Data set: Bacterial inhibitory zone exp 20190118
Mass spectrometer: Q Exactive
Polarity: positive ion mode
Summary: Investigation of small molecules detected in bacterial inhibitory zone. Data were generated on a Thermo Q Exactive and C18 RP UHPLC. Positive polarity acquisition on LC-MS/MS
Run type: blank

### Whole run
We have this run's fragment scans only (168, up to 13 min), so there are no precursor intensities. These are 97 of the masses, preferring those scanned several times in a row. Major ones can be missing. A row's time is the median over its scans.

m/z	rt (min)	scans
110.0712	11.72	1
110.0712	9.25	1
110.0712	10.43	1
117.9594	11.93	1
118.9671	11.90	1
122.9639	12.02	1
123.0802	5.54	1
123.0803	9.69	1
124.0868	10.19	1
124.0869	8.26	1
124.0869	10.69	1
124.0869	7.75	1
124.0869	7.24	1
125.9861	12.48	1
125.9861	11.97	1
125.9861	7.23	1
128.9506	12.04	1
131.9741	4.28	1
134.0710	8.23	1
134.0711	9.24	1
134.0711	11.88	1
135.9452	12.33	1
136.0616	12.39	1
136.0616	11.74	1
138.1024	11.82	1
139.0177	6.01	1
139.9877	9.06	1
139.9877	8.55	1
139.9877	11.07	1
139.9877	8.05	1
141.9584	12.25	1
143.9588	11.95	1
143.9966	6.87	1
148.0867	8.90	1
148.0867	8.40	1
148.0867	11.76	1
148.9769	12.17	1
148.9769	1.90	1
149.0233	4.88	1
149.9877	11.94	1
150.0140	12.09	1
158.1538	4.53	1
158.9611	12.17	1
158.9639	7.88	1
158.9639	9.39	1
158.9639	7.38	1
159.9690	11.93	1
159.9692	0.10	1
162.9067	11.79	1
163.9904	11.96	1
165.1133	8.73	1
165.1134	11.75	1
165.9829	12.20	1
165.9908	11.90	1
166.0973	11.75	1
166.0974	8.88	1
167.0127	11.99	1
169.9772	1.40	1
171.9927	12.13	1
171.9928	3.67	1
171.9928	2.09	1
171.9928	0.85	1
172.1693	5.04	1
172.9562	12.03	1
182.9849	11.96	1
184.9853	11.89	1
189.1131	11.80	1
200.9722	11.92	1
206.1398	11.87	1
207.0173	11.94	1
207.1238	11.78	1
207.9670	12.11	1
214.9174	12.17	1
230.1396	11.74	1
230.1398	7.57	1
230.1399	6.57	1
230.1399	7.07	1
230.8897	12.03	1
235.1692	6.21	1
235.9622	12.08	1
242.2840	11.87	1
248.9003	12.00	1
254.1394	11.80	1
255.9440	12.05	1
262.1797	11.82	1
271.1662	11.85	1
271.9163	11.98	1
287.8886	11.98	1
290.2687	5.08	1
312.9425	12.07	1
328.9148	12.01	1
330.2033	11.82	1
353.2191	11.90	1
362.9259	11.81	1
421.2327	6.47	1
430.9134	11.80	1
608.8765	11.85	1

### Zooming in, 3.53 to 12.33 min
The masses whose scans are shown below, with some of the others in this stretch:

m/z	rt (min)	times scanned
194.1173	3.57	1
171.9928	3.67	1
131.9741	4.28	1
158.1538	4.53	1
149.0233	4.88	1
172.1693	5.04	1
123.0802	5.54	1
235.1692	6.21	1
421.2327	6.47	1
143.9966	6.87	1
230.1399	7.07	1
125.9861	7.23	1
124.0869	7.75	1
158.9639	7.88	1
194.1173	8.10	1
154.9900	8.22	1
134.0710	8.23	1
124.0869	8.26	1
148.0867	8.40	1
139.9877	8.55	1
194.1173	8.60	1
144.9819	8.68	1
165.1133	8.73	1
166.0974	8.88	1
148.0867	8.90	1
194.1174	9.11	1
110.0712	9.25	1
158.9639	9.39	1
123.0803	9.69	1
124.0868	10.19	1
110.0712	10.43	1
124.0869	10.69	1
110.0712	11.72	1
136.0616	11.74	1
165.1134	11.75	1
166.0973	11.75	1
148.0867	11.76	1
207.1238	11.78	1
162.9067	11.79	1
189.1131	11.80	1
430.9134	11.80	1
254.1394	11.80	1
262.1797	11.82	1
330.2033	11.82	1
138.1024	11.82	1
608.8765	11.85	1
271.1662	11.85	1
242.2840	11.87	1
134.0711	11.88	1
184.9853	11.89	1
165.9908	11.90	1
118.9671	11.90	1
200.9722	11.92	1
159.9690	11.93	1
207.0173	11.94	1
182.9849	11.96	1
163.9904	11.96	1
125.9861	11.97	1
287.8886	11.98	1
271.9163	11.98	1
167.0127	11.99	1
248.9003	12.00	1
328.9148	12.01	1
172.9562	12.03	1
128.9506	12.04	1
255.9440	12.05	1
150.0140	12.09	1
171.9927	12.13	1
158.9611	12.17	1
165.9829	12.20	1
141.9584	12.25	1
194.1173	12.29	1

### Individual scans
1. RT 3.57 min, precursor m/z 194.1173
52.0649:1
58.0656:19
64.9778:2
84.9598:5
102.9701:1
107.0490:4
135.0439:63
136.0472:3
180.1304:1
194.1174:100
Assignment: The ion is C11H16NO2+. Confidence 1.00.
Peak assignments: 58.0656 C3H8N+ (C8H8O2 lost); 107.0490 C7H7O+ (C4H9NO lost); 135.0439 C8H7O2+ (C3H9N lost); 194.1174 C11H16NO2+ precursor
Chance of each structure for C11H16NO2 [M]+: 0.32 (4-carboxyphenyl)methyl-trimethylazanium, C[N+](C)(C)Cc1ccc(C(=O)O)cc1; 0.05 (3-carboxyphenyl)methyl-trimethylazanium, C[N+](C)(C)Cc1cccc(C(=O)O)c1; 0.63 other

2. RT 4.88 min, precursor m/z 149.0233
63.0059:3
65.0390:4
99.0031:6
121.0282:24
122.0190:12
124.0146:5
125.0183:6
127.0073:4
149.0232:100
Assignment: The ion is C8H5O3+. Confidence 0.96.
Peak assignments: 65.0390 C5H5+ (C3O3 lost); 121.0282 C7H5O2+ (CO lost); 124.0146 C6H4O3+•; 149.0232 C8H5O3+ precursor

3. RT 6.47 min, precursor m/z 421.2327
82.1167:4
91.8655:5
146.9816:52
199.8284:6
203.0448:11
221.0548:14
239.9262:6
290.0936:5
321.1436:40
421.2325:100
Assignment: C18H39NaO7P+; most likely C18H39O7P as [M+Na]+. No structure assigned. Confidence 0.98. Class: Organic phosphoric acids and derivatives.
Peak assignments: 146.9816 C2H5NaO4P+; 203.0448 C6H13NaO4P+; 221.0548 C6H15NaO5P+; 321.1436 C12H27NaO6P+ (C6H12O lost); 421.2325 C18H39NaO7P+ precursor
Chance of each structure for C18H39O7P [M+Na]+: 0.17 Tri(butoxyethyl)phosphate, CCCCOCCOP(=O)(OCCOCCCC)OCCOCCCC; 0.83 other

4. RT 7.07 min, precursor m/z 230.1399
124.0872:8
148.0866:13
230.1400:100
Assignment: The ion is C12H16N5+. Confidence 0.91.
Peak assignments: 124.0872 C6H10N3+ (C6H6N2 lost); 148.0866 C8H10N3+ (C4H6N2 lost); 230.1400 C12H16N5+ precursor

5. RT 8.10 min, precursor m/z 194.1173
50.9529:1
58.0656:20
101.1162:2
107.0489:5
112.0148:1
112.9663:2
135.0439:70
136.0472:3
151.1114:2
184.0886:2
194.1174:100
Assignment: Tentatively (4-carboxyphenyl)methyl-trimethylazanium, C[N+](C)(C)Cc1ccc(C(=O)O)cc1 (C11H16NO2, [M]+). Confidence 0.57.
Peak assignments: 58.0656 C3H8N+ (C8H8O2 lost); 107.0489 C7H7O+ (C4H9NO lost); 135.0439 C8H7O2+ (C3H9N lost); 194.1174 C11H16NO2+ precursor
Chance of each structure for C11H16NO2 [M]+: 0.57 (4-carboxyphenyl)methyl-trimethylazanium, C[N+](C)(C)Cc1ccc(C(=O)O)cc1; 0.06 (3-carboxyphenyl)methyl-trimethylazanium, C[N+](C)(C)Cc1cccc(C(=O)O)c1; 0.37 other

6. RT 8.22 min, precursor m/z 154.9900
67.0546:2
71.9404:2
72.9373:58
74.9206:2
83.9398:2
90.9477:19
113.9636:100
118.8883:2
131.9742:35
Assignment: Likely inorganic or metal-containing ion. Confidence 0.80.

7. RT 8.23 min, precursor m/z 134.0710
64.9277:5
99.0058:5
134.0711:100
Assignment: Best ion formula, uncertain: C7H8N3+. This scan alone may not settle the call.

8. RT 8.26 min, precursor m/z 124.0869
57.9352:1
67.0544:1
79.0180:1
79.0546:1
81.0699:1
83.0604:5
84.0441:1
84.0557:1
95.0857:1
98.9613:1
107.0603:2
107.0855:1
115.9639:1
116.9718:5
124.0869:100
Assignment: The ion is C6H10N3+.

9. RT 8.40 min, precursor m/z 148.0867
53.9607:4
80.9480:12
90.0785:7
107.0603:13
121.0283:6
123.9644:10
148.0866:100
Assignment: Best ion formula, uncertain: C8H10N3+. This scan alone may not settle the call.

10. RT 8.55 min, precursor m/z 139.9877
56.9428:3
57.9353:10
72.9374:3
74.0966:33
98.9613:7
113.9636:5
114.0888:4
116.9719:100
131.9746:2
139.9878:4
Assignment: Likely inorganic or metal-containing ion. This scan alone may not settle the call. Confidence 0.77.

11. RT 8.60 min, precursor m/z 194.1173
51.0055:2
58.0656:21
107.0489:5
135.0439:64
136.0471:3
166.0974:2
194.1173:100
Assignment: Tentatively (4-carboxyphenyl)methyl-trimethylazanium, C[N+](C)(C)Cc1ccc(C(=O)O)cc1 (C11H16NO2, [M]+). Confidence 0.58.
Peak assignments: 58.0656 C3H8N+ (C8H8O2 lost); 107.0489 C7H7O+ (C4H9NO lost); 135.0439 C8H7O2+ (C3H9N lost); 194.1173 C11H16NO2+ precursor
Chance of each structure for C11H16NO2 [M]+: 0.58 (4-carboxyphenyl)methyl-trimethylazanium, C[N+](C)(C)Cc1ccc(C(=O)O)cc1; 0.06 (3-carboxyphenyl)methyl-trimethylazanium, C[N+](C)(C)Cc1cccc(C(=O)O)c1; 0.36 other

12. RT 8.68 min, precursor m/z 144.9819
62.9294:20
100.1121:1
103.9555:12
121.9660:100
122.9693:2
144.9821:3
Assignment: Likely inorganic or metal-containing ion. Confidence 0.80.

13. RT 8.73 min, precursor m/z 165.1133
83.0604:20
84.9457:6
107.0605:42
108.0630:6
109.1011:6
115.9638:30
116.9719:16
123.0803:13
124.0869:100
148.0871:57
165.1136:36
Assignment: Best ion formula, uncertain: C8H13N4+. Confidence 0.88.
Peak assignments: 83.0604 C4H7N2+ (C4H6N2 lost); 107.0605 C6H7N2+ (C2H6N2 lost); 124.0869 C6H10N3+ (C2H3N lost); 148.0871 C8H10N3+ (NH3 lost); 165.1136 C8H13N4+ precursor

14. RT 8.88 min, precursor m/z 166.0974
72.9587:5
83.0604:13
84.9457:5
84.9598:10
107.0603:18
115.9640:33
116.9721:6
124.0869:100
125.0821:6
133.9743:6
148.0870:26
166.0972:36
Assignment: C8H12N3O+; most likely C8H11N3O as [M+H]+. No structure assigned. Confidence 0.94.
Peak assignments: 83.0604 C4H7N2+ (C4H5NO lost); 107.0603 C6H7N2+ (C2H5NO lost); 124.0869 C6H10N3+ (C2H2O lost); 148.0870 C8H10N3+ (H2O lost); 166.0972 C8H12N3O+ precursor

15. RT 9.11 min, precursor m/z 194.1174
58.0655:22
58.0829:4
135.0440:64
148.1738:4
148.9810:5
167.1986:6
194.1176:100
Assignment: C11H16NO2+; most likely C11H15NO2 as [M+H]+. No structure assigned. Confidence 0.93.
Peak assignments: 58.0655 C3H8N+ (C8H8O2 lost); 135.0440 C8H7O2+ (C3H9N lost); 194.1176 C11H16NO2+ precursor
Chance of each structure for C11H15NO2 [M+H]+: 0.20 1,3-Benzodioxolylbutanamine, CCC(N)Cc1ccc2c(c1)OCO2; 0.04 3-[[ethyl(methyl)amino]methyl]benzoic acid, CCN(C)Cc1cccc(C(=O)O)c1; 0.03 CNC(C)Cc1cccc(C(=O)O)c1 (in silico); 0.73 other

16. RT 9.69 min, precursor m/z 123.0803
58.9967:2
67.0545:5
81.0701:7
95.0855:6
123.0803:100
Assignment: C8H11O+; most likely C8H10O as [M+H]+. No structure assigned. Confidence 0.96.
Peak assignments: 67.0545 C5H7+ (C3H4O lost); 81.0701 C6H9+ (C2H2O lost); 95.0855 C7H11+ (CO lost); 123.0803 C8H11O+ precursor
Chance of each structure for C8H10O [M+H]+: 0.18 4-Ethylphenol, CCc1ccc(O)cc1; 0.04 2-Phenylethanol, OCCc1ccccc1; 0.03 2-Ethylphenol, CCc1ccccc1O; 0.03 2-Methylbenzyl alcohol, Cc1ccccc1CO; 0.72 other

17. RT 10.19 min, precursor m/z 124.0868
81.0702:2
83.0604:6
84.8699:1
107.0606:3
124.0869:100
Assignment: The ion is C6H10N3+. Confidence 1.00.
Peak assignments: 83.0604 C4H7N2+ (C2H3N lost); 107.0606 C6H7N2+ (NH3 lost); 124.0869 C6H10N3+ precursor

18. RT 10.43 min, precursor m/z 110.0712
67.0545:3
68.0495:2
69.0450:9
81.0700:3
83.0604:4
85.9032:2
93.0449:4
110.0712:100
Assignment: The ion is C5H8N3+. Confidence 1.00.
Peak assignments: 68.0495 C4H6N+ (CH2N2 lost); 69.0450 C3H5N2+ (C2H3N lost); 83.0604 C4H7N2+ (HCN lost); 93.0449 C5H5N2+ (NH3 lost); 110.0712 C5H8N3+ precursor

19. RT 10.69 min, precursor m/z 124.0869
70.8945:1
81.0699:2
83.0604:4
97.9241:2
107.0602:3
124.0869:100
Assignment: The ion is C6H10N3+. Confidence 1.00.
Peak assignments: 83.0604 C4H7N2+ (C2H3N lost); 107.0602 C6H7N2+ (NH3 lost); 124.0869 C6H10N3+ precursor

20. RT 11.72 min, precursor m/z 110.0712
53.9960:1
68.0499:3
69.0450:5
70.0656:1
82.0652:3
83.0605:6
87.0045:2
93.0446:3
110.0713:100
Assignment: The ion is C5H8N3+. Confidence 1.00.
Peak assignments: 68.0499 C4H6N+ (CH2N2 lost); 69.0450 C3H5N2+ (C2H3N lost); 70.0656 C4H8N+ (CN2 lost); 83.0605 C4H7N2+ (HCN lost); 93.0446 C5H5N2+ (NH3 lost); 110.0713 C5H8N3+ precursor

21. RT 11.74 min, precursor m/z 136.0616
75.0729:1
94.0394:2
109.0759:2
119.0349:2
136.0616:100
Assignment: The ion is C5H6N5+. Confidence 1.00. Class: Imidazopyrimidines.
Peak assignments: 94.0394 C4H4N3+ (CH2N2 lost); 119.0349 C5H3N4+ (NH3 lost); 136.0616 C5H6N5+ precursor

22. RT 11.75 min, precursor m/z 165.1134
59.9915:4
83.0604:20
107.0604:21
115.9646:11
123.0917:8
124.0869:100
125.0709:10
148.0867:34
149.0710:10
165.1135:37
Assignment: The ion is C8H13N4+. Confidence 1.00.
Peak assignments: 83.0604 C4H7N2+ (C4H6N2 lost); 107.0604 C6H7N2+ (C2H6N2 lost); 123.0917 C7H11N2+ (CH2N2 lost); 124.0869 C6H10N3+ (C2H3N lost); 148.0867 C8H10N3+ (NH3 lost); 165.1135 C8H13N4+ precursor

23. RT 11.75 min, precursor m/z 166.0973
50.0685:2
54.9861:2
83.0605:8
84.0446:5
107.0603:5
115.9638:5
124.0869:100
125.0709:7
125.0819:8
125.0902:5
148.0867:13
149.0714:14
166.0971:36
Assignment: The ion is C8H12N3O+. Confidence 1.00.
Peak assignments: 83.0605 C4H7N2+ (C4H5NO lost); 84.0446 C4H6NO+ (C4H6N2 lost); 107.0603 C6H7N2+ (C2H5NO lost); 124.0869 C6H10N3+ (C2H2O lost); 125.0709 C6H9N2O+ (C2H3N lost); 148.0867 C8H10N3+ (H2O lost); 149.0714 C8H9N2O+ (NH3 lost); 166.0971 C8H12N3O+ precursor

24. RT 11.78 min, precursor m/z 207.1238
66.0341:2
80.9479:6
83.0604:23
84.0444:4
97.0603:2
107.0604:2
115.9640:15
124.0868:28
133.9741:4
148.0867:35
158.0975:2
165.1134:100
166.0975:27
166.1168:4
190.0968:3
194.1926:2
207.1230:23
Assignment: The ion is C10H15N4O+. Confidence 0.95.
Peak assignments: 83.0604 C4H7N2+ (C6H8N2O lost); 124.0868 C6H10N3+ (C4H5NO lost); 148.0867 C8H10N3+ (C2H5NO lost); 165.1134 C8H13N4+ (C2H2O lost); 166.0975 C8H12N3O+ (C2H3N lost); 207.1230 C10H15N4O+ precursor

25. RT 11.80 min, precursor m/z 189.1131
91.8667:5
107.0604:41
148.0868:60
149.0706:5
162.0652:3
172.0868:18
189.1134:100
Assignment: The ion is C10H13N4+. Confidence 0.99.
Peak assignments: 107.0604 C6H7N2+ (C4H6N2 lost); 148.0868 C8H10N3+ (C2H3N lost); 172.0868 C10H10N3+ (NH3 lost); 189.1134 C10H13N4+ precursor

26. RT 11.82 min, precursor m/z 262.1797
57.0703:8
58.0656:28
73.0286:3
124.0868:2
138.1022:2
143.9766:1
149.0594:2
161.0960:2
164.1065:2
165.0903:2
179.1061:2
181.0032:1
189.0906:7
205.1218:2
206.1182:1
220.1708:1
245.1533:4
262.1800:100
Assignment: The ion is C16H24NO2+. Confidence 1.00.
Peak assignments: 57.0703 C4H9+; 58.0656 C3H8N+; 73.0286 C3H5O2+ (C13H19N lost); 149.0594 C9H9O2+ (C7H15N lost); 161.0960 C11H13O+ (C5H11NO lost); 164.1065 C10H14NO+ (C6H10O lost); 165.0903 C10H13O2+ (C6H11N lost); 179.1061 C11H15O2+ (C5H9N lost); 189.0906 C12H13O2+ (C4H11N lost); 205.1218 C13H17O2+ (C3H7N lost); 206.1182 C12H16NO2+ (C4H8 lost); 220.1708 C14H22NO+ (C2H2O lost); 245.1533 C16H21O2+ (NH3 lost); 262.1800 C16H24NO2+ precursor

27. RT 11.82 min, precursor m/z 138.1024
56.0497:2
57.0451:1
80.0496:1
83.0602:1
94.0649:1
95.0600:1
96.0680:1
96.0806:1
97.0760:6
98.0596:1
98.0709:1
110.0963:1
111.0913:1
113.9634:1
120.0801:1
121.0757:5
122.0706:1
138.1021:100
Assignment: The ion is C7H12N3+. Confidence 1.00.
Peak assignments: 56.0497 C3H6N+ (C4H6N2 lost); 57.0451 C2H5N2+ (C5H7N lost); 80.0496 C5H6N+ (C2H6N2 lost); 83.0602 C4H7N2+ (C3H5N lost); 94.0649 C6H8N+ (CH4N2 lost); 95.0600 C5H7N2+ (C2H5N lost); 96.0806 C6H10N+ (CH2N2 lost); 97.0760 C5H9N2+ (C2H3N lost); 98.0709 C4H8N3+ (C3H4 lost); 111.0913 C6H11N2+ (HCN lost); 121.0757 C7H9N2+ (NH3 lost); 122.0706 C6H8N3+ (CH4 lost); 138.1021 C7H12N3+ precursor

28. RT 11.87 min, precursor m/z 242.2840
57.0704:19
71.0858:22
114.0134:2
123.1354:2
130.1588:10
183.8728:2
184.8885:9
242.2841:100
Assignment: The ion is C16H36N+. Confidence 1.00. Class: Organonitrogen compounds.
Peak assignments: 57.0704 C4H9+ (C12H27N lost); 71.0858 C5H11+ (C11H25N lost); 130.1588 C8H20N+ (C8H16 lost); 242.2841 C16H36N+ precursor

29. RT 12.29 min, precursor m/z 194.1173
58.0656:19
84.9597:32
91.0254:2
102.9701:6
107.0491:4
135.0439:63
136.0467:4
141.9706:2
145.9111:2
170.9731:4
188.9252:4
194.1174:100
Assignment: The ion is C11H16NO2+. Confidence 1.00.
Peak assignments: 58.0656 C3H8N+ (C8H8O2 lost); 107.0491 C7H7O+ (C4H9NO lost); 135.0439 C8H7O2+ (C3H9N lost); 194.1174 C11H16NO2+ precursor
Chance of each structure for C11H16NO2 [M]+: 0.32 (4-carboxyphenyl)methyl-trimethylazanium, C[N+](C)(C)Cc1ccc(C(=O)O)cc1; 0.05 (3-carboxyphenyl)methyl-trimethylazanium, C[N+](C)(C)Cc1cccc(C(=O)O)c1; 0.63 other

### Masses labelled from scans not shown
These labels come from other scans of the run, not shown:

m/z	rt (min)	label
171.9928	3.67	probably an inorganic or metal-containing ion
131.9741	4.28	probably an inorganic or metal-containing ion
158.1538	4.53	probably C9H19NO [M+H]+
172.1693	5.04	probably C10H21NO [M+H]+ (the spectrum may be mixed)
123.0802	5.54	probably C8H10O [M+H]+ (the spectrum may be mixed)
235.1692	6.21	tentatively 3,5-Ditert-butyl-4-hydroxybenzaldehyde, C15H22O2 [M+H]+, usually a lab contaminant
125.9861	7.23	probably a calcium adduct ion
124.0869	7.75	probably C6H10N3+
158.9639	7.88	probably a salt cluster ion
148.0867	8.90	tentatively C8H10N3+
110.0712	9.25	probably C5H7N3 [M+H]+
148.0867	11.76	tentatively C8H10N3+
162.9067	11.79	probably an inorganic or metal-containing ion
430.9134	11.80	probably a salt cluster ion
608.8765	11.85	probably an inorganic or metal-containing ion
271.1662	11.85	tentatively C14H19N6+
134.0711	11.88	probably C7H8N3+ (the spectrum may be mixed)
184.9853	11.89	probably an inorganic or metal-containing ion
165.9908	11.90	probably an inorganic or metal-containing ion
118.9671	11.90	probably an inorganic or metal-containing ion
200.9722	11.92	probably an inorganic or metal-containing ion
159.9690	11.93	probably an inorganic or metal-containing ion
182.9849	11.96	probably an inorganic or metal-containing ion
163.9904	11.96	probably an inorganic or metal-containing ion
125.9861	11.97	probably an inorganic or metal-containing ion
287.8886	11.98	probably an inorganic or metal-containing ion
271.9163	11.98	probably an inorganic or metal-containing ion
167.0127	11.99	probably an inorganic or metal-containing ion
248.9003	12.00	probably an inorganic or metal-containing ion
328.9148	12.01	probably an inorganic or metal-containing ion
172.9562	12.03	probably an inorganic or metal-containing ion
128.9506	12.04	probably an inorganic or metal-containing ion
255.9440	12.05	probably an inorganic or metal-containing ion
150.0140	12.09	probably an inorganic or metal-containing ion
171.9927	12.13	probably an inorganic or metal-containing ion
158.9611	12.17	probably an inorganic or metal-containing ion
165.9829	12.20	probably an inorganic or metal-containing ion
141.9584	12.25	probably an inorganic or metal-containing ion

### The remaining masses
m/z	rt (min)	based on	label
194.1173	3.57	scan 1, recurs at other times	C11H16NO2+ (perhaps background, or a peak's tail)
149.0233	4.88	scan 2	C8H5O3+
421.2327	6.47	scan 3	probably C18H39O7P [M+Na]+
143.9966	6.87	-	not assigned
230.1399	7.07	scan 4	C12H16N5+
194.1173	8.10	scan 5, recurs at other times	tentatively (4-carboxyphenyl)methyl-trimethylazanium, C11H16NO2 [M]+, usually a lab contaminant (perhaps background, or a peak's tail)
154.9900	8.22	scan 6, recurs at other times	probably an inorganic or metal-containing ion (perhaps background, or a peak's tail)
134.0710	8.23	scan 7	tentatively C7H8N3+
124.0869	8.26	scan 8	probably C6H10N3+
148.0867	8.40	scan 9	tentatively C8H10N3+
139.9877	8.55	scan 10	probably an inorganic or metal-containing ion
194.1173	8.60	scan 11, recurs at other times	tentatively (4-carboxyphenyl)methyl-trimethylazanium, C11H16NO2 [M]+, usually a lab contaminant (perhaps background, or a peak's tail)
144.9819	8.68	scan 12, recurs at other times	probably an inorganic or metal-containing ion (perhaps background, or a peak's tail)
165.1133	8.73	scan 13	tentatively C8H13N4+
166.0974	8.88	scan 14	probably C8H11N3O [M+H]+
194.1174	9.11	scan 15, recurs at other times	probably C11H15NO2 [M+H]+ (perhaps background, or a peak's tail)
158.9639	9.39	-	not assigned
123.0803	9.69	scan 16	probably C8H10O [M+H]+
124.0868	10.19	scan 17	C6H10N3+
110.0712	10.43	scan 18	C5H8N3+
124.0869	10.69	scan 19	C6H10N3+
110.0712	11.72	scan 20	C5H8N3+
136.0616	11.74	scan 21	C5H6N5+
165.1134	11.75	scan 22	C8H13N4+
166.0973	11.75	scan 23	C8H12N3O+
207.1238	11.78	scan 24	C10H15N4O+
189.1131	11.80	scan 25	C10H13N4+
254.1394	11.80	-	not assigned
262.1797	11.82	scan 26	C16H24NO2+
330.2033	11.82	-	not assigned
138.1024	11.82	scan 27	C7H12N3+
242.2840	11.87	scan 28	C16H36N+
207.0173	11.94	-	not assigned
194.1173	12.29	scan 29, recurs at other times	C11H16NO2+ (perhaps background, or a peak's tail)